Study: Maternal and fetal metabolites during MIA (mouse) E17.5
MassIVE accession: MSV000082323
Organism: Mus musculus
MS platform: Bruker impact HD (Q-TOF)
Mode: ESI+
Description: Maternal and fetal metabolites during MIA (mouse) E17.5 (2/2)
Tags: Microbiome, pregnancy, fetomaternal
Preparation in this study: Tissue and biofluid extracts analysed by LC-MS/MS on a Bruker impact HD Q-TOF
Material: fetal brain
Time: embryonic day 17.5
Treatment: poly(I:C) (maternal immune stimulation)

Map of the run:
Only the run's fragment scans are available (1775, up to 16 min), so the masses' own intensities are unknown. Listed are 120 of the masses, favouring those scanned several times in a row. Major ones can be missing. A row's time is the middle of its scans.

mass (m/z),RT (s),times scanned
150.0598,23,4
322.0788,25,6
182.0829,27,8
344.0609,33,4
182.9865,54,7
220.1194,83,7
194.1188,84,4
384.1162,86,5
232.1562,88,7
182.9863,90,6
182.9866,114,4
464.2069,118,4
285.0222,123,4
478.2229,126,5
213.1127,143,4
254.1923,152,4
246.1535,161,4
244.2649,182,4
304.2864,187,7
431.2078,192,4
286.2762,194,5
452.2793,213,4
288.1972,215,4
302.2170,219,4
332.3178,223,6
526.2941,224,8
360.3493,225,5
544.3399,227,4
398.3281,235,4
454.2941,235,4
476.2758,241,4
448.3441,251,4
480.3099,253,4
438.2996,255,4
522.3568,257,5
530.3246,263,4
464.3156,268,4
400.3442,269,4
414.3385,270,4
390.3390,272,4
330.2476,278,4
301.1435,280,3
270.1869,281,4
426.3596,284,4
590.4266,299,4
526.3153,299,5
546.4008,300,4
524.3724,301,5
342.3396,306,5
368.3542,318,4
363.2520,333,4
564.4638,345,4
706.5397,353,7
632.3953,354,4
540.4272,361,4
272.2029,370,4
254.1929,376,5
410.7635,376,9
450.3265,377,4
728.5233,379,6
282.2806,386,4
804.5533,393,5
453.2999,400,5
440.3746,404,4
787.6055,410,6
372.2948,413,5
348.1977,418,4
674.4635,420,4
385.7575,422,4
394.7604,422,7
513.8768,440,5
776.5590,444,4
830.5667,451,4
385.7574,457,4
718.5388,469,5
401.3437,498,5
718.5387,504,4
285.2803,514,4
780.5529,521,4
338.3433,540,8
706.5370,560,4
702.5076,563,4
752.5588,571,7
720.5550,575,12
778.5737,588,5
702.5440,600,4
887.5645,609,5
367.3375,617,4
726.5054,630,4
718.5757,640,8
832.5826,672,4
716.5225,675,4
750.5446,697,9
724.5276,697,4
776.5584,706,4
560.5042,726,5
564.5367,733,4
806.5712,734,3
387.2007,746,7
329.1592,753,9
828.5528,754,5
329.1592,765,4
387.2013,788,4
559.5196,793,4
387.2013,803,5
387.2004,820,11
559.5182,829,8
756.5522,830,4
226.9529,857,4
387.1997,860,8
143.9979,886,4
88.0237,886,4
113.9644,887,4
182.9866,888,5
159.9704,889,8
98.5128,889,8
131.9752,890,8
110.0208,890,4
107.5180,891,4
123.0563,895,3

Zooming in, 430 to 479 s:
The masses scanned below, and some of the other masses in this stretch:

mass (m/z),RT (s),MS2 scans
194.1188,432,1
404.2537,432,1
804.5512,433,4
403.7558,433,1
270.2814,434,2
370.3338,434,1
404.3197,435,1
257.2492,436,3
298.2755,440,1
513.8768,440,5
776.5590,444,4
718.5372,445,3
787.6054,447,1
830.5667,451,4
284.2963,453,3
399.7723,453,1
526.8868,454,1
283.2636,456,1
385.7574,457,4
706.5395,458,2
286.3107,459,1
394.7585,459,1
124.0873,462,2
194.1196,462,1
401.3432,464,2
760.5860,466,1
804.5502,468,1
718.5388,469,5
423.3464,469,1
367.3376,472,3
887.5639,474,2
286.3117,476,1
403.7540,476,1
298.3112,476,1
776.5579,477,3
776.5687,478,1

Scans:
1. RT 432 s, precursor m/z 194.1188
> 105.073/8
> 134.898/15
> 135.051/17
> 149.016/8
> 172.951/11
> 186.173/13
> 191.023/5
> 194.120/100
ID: Best ion formula, uncertain: C11H16NO2+. A better scan would help confirm this.

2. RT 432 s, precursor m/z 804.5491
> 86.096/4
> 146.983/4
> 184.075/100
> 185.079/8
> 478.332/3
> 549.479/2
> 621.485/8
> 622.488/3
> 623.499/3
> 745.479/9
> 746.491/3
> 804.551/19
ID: Probably PC 38:7, C46H78NO8P, as [M+H]+. A better scan would help confirm this.
Annotated peaks:
- 745.479: C43H70O8P+
- 804.551: C46H79NO8P+ (precursor)

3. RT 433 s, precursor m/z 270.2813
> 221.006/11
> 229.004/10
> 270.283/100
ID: Best ion formula, uncertain: C17H36NO+. A better scan would help confirm this.

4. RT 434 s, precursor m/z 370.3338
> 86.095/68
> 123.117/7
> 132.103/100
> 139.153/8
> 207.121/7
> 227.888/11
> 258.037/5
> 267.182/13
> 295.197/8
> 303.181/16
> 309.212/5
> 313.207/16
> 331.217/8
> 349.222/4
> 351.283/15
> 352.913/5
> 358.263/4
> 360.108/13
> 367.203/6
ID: The ion is C22H44NO3+.
Annotated peaks:
- 86.095: C5H12N+
- 123.117: C9H15+
- 132.103: C6H14NO2+

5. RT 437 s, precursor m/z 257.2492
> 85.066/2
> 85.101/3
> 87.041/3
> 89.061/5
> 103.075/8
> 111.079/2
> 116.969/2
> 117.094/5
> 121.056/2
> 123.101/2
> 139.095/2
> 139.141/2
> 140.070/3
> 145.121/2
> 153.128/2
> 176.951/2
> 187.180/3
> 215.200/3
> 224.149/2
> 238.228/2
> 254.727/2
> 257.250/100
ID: Best ion formula, uncertain: C16H33O2+.

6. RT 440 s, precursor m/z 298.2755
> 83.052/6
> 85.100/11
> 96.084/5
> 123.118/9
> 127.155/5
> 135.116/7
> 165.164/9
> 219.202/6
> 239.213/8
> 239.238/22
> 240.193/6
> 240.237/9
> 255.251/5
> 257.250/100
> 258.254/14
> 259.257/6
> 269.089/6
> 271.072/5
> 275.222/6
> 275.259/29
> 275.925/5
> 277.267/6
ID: Best ion formula, uncertain: C18H36NO2+.
Annotated peaks:
- 85.100: C6H13+
- 123.118: C9H15+
- 135.116: C10H15+
- 165.164: C12H21+
- 239.238: C16H31O+
- 257.250: C16H33O2+

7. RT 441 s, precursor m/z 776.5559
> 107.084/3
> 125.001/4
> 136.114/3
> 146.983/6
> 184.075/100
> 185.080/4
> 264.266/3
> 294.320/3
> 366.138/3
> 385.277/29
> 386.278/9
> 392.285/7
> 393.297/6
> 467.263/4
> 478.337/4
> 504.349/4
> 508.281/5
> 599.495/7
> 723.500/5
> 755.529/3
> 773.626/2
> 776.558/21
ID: Best ion formula, uncertain: C45H79NO7P+.
Annotated peaks:
- 478.337: C24H49NO6P+
- 508.281: C27H43NO6P+
- 776.558: C45H79NO7P+ (precursor)

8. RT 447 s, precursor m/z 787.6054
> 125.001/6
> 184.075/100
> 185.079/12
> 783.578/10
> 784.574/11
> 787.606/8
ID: Best ion formula, uncertain: C44H85NO8P+. Likely class: Glycerophospholipids. What was isolated is the M+1 isotope of that ion.

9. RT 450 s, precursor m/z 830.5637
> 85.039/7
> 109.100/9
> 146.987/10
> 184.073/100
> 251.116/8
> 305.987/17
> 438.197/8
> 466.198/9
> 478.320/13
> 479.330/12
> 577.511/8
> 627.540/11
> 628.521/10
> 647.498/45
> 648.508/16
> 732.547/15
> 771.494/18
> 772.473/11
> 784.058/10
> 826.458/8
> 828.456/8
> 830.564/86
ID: Best ion formula, uncertain: C46H82NNaO8P+. Likely class: Glycerophospholipids. A better scan would help confirm this.
Annotated peaks:
- 771.494: C43H73NaO8P+
- 830.564: C46H82NNaO8P+ (precursor)

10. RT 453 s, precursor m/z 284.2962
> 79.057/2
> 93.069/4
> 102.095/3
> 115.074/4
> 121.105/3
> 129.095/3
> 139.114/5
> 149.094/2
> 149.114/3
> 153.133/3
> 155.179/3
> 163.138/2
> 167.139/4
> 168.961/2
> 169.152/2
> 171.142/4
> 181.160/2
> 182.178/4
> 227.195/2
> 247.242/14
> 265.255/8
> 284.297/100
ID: Best ion formula, uncertain: C18H38NO+.

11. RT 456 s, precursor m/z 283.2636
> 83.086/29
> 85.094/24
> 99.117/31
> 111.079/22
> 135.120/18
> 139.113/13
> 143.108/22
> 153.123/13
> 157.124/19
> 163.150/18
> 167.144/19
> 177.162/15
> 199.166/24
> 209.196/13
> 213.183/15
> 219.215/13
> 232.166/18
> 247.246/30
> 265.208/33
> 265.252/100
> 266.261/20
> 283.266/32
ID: The ion is C18H35O2+. Likely class: Fatty Acyls.
Annotated peaks:
- 83.086: C6H11+
- 99.117: C7H15+
- 139.113: C9H15O+
- 143.108: C8H15O2+
- 157.124: C9H17O2+
- 167.144: C11H19O+
- 247.246: C18H31+
- 265.252: C18H33O+
- 283.266: C18H35O2+ (precursor)

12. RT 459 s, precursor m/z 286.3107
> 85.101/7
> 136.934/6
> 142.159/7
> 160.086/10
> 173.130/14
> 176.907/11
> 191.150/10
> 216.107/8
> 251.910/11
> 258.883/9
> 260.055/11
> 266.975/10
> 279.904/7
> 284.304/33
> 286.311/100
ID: The ion is C18H40NO+. A better scan would help confirm this.

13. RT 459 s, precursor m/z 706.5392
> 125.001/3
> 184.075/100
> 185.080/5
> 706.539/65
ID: Likely formula C38H76NO8P ([M+H]+, ion C38H77NO8P+). Likely class: Glycerophospholipids.

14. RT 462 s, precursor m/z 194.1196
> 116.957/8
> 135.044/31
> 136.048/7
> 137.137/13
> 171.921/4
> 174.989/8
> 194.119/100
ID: Best ion formula, uncertain: C11H16NO2+. A better scan would help confirm this.

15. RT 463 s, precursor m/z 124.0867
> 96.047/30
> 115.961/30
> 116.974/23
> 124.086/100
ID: The ion is C6H10N3+. A better scan would help confirm this.

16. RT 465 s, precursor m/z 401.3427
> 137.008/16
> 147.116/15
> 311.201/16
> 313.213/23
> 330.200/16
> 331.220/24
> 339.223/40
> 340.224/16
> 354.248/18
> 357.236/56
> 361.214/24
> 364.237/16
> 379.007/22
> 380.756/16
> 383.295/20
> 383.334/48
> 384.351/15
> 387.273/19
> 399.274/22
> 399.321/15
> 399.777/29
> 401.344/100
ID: Best ion formula, uncertain: C27H45O2+. Some main peaks are unassigned, so the spectrum may be mixed.

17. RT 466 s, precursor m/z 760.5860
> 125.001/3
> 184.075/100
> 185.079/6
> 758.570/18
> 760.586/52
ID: phosphatidylcholine; PC 34:1; C42H82NO8P; [M+H]+.

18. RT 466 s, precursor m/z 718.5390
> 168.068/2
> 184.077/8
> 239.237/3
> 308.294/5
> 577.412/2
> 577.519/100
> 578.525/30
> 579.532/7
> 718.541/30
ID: The ion is C39H77NO8P+. Likely class: Glycerophospholipids.
Annotated peaks:
- 184.077: C12H10NO+
- 308.294: C20H38NO+
- 577.519: C37H69O4+
- 718.541: C39H77NO8P+ (precursor)

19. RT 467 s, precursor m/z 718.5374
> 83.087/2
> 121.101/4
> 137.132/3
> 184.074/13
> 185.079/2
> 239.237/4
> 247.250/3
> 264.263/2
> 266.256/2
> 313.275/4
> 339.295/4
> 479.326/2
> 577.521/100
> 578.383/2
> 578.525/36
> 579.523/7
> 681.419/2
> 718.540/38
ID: The ion is C39H77NO8P+. Likely class: Glycerophospholipids.
Annotated peaks:
- 313.275: C19H37O3+
- 577.521: C37H69O4+
- 718.540: C39H77NO8P+ (precursor)

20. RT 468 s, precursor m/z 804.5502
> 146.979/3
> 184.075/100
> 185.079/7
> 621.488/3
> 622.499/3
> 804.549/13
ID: Tentatively the lipid PC 38:7 (C46H78NO8P, [M+H]+). A better scan would help confirm this.

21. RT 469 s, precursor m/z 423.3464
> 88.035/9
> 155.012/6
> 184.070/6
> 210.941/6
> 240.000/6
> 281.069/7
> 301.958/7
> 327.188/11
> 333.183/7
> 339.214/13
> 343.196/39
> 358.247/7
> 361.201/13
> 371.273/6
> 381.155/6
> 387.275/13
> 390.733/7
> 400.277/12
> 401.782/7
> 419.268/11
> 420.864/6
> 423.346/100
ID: Best ion formula, uncertain: C24H48NaO4+. This ion alone may not settle the call.

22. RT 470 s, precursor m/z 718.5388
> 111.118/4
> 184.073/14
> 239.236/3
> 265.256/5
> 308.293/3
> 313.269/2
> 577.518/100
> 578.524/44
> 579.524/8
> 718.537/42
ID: The ion is C39H77NO8P+. Likely class: Glycerophospholipids.
Annotated peaks:
- 184.073: C5H15NO4P+
- 265.256: C18H33O+
- 577.518: C37H69O4+
- 718.537: C39H77NO8P+ (precursor)

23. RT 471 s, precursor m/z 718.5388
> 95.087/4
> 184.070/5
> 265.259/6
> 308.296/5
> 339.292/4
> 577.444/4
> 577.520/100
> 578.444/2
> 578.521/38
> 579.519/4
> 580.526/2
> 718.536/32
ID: Lipid: PE 34:1 (C39H76NO8P, [M+H]+). Only the total of carbons and double bonds is known.
Annotated peaks:
- 95.087: C7H11+
- 308.296: C20H38NO+
- 339.292: C21H39O3+
- 577.520: C37H69O4+
- 579.519: C33H72O5P+
- 718.536: C39H77NO8P+ (precursor)

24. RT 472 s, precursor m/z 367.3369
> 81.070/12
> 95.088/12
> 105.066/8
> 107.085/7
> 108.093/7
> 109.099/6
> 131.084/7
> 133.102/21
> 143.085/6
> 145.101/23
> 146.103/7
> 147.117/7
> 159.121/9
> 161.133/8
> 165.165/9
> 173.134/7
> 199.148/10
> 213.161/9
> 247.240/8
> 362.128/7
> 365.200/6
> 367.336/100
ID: The ion is C27H43+. Likely class: Steroids and steroid derivatives.
Annotated peaks:
- 81.070: C6H9+
- 107.085: C8H11+
- 133.102: C10H13+
- 143.085: C11H11+
- 145.101: C11H13+
- 147.117: C11H15+
- 161.133: C12H17+
- 165.165: C12H21+
- 173.134: C13H17+
- 199.148: C15H19+
- 247.240: C18H31+
- 367.336: C27H43+ (precursor)

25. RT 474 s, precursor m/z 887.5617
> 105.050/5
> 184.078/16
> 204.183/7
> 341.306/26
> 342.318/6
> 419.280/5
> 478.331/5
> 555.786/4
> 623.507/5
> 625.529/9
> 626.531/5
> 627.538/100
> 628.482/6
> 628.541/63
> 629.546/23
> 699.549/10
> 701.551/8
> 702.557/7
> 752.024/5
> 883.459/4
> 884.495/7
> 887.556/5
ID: Probably PI 38:4, C47H83O13P, as [M+H]+.
Annotated peaks:
- 341.306: C21H41O3+
- 625.529: C38H74O4P+
- 627.538: C41H71O4+

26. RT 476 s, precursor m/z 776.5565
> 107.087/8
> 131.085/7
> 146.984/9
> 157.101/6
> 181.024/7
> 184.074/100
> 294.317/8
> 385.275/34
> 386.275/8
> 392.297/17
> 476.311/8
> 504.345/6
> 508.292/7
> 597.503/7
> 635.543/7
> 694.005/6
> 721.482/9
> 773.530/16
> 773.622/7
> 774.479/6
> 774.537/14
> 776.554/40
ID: Best ion formula, uncertain: C45H79NO7P+. Likely class: Glycerophospholipids.
Annotated peaks:
- 107.087: C8H11+
- 131.085: C10H11+
- 146.984: C4H4O4P+
- 157.101: C12H13+
- 184.074: C5H15NO4P+
- 294.317: C20H40N+
- 476.311: C24H47NO6P+
- 504.345: C26H51NO6P+
- 635.543: C43H71O3+
- 776.554: C45H79NO7P+ (precursor)

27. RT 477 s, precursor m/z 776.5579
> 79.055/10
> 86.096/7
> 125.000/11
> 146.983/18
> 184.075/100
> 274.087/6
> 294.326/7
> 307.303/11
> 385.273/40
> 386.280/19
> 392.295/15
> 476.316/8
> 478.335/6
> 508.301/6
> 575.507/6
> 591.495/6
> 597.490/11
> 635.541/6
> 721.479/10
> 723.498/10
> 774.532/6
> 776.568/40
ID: The ion is C45H79NO7P+. Likely class: Glycerophospholipids.
Annotated peaks:
- 79.055: C6H7+
- 86.096: C5H12N+
- 125.000: C2H6O4P+
- 307.303: C21H39O+
- 386.280: C21H41NO3P+
- 476.316: C24H47NO6P+
- 478.335: C24H49NO6P+
- 575.507: C37H67O4+
- 635.541: C43H71O3+
- 776.568: C45H79NO7P+ (precursor)

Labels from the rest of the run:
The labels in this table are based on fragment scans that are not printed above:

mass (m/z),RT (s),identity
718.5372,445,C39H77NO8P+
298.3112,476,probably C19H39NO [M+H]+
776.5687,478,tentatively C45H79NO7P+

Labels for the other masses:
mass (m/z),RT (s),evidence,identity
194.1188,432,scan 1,tentatively C11H16NO2+
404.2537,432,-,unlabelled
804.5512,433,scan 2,"likely PC 38:7, C46H78NO8P [M+H]+"
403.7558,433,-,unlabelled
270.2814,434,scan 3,tentatively C17H36NO+
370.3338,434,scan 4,C22H44NO3+
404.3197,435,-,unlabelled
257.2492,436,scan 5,tentatively C16H33O2+
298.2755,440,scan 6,tentatively C18H36NO2+
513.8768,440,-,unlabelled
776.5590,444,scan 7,tentatively C45H79NO7P+
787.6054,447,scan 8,perhaps an isotope peak of C44H85NO8P+
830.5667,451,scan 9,tentatively C46H82NNaO8P+
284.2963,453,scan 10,tentatively C18H38NO+
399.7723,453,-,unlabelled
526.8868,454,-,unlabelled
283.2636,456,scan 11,C18H35O2+
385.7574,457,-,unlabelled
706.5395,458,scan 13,probably C38H76NO8P [M+H]+
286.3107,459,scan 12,probably C18H40NO+
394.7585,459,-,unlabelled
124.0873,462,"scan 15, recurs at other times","probably C6H10N3+ (perhaps background, or a peak's tail)"
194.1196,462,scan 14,tentatively C11H16NO2+
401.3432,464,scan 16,tentatively C27H45O2+ (the spectrum may be mixed)
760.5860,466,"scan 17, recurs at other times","PC 34:1, C42H82NO8P [M+H]+ (perhaps background, or a peak's tail)"
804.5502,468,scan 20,"tentatively PC 38:7, C46H78NO8P [M+H]+"
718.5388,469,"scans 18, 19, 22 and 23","PE 34:1, C39H76NO8P [M+H]+"
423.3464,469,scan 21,tentatively C24H48NaO4+
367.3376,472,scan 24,C27H43+
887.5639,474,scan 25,"likely PI 38:4, C47H83O13P [M+H]+"
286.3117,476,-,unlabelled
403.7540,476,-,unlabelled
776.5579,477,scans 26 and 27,tentatively C45H79NO7P+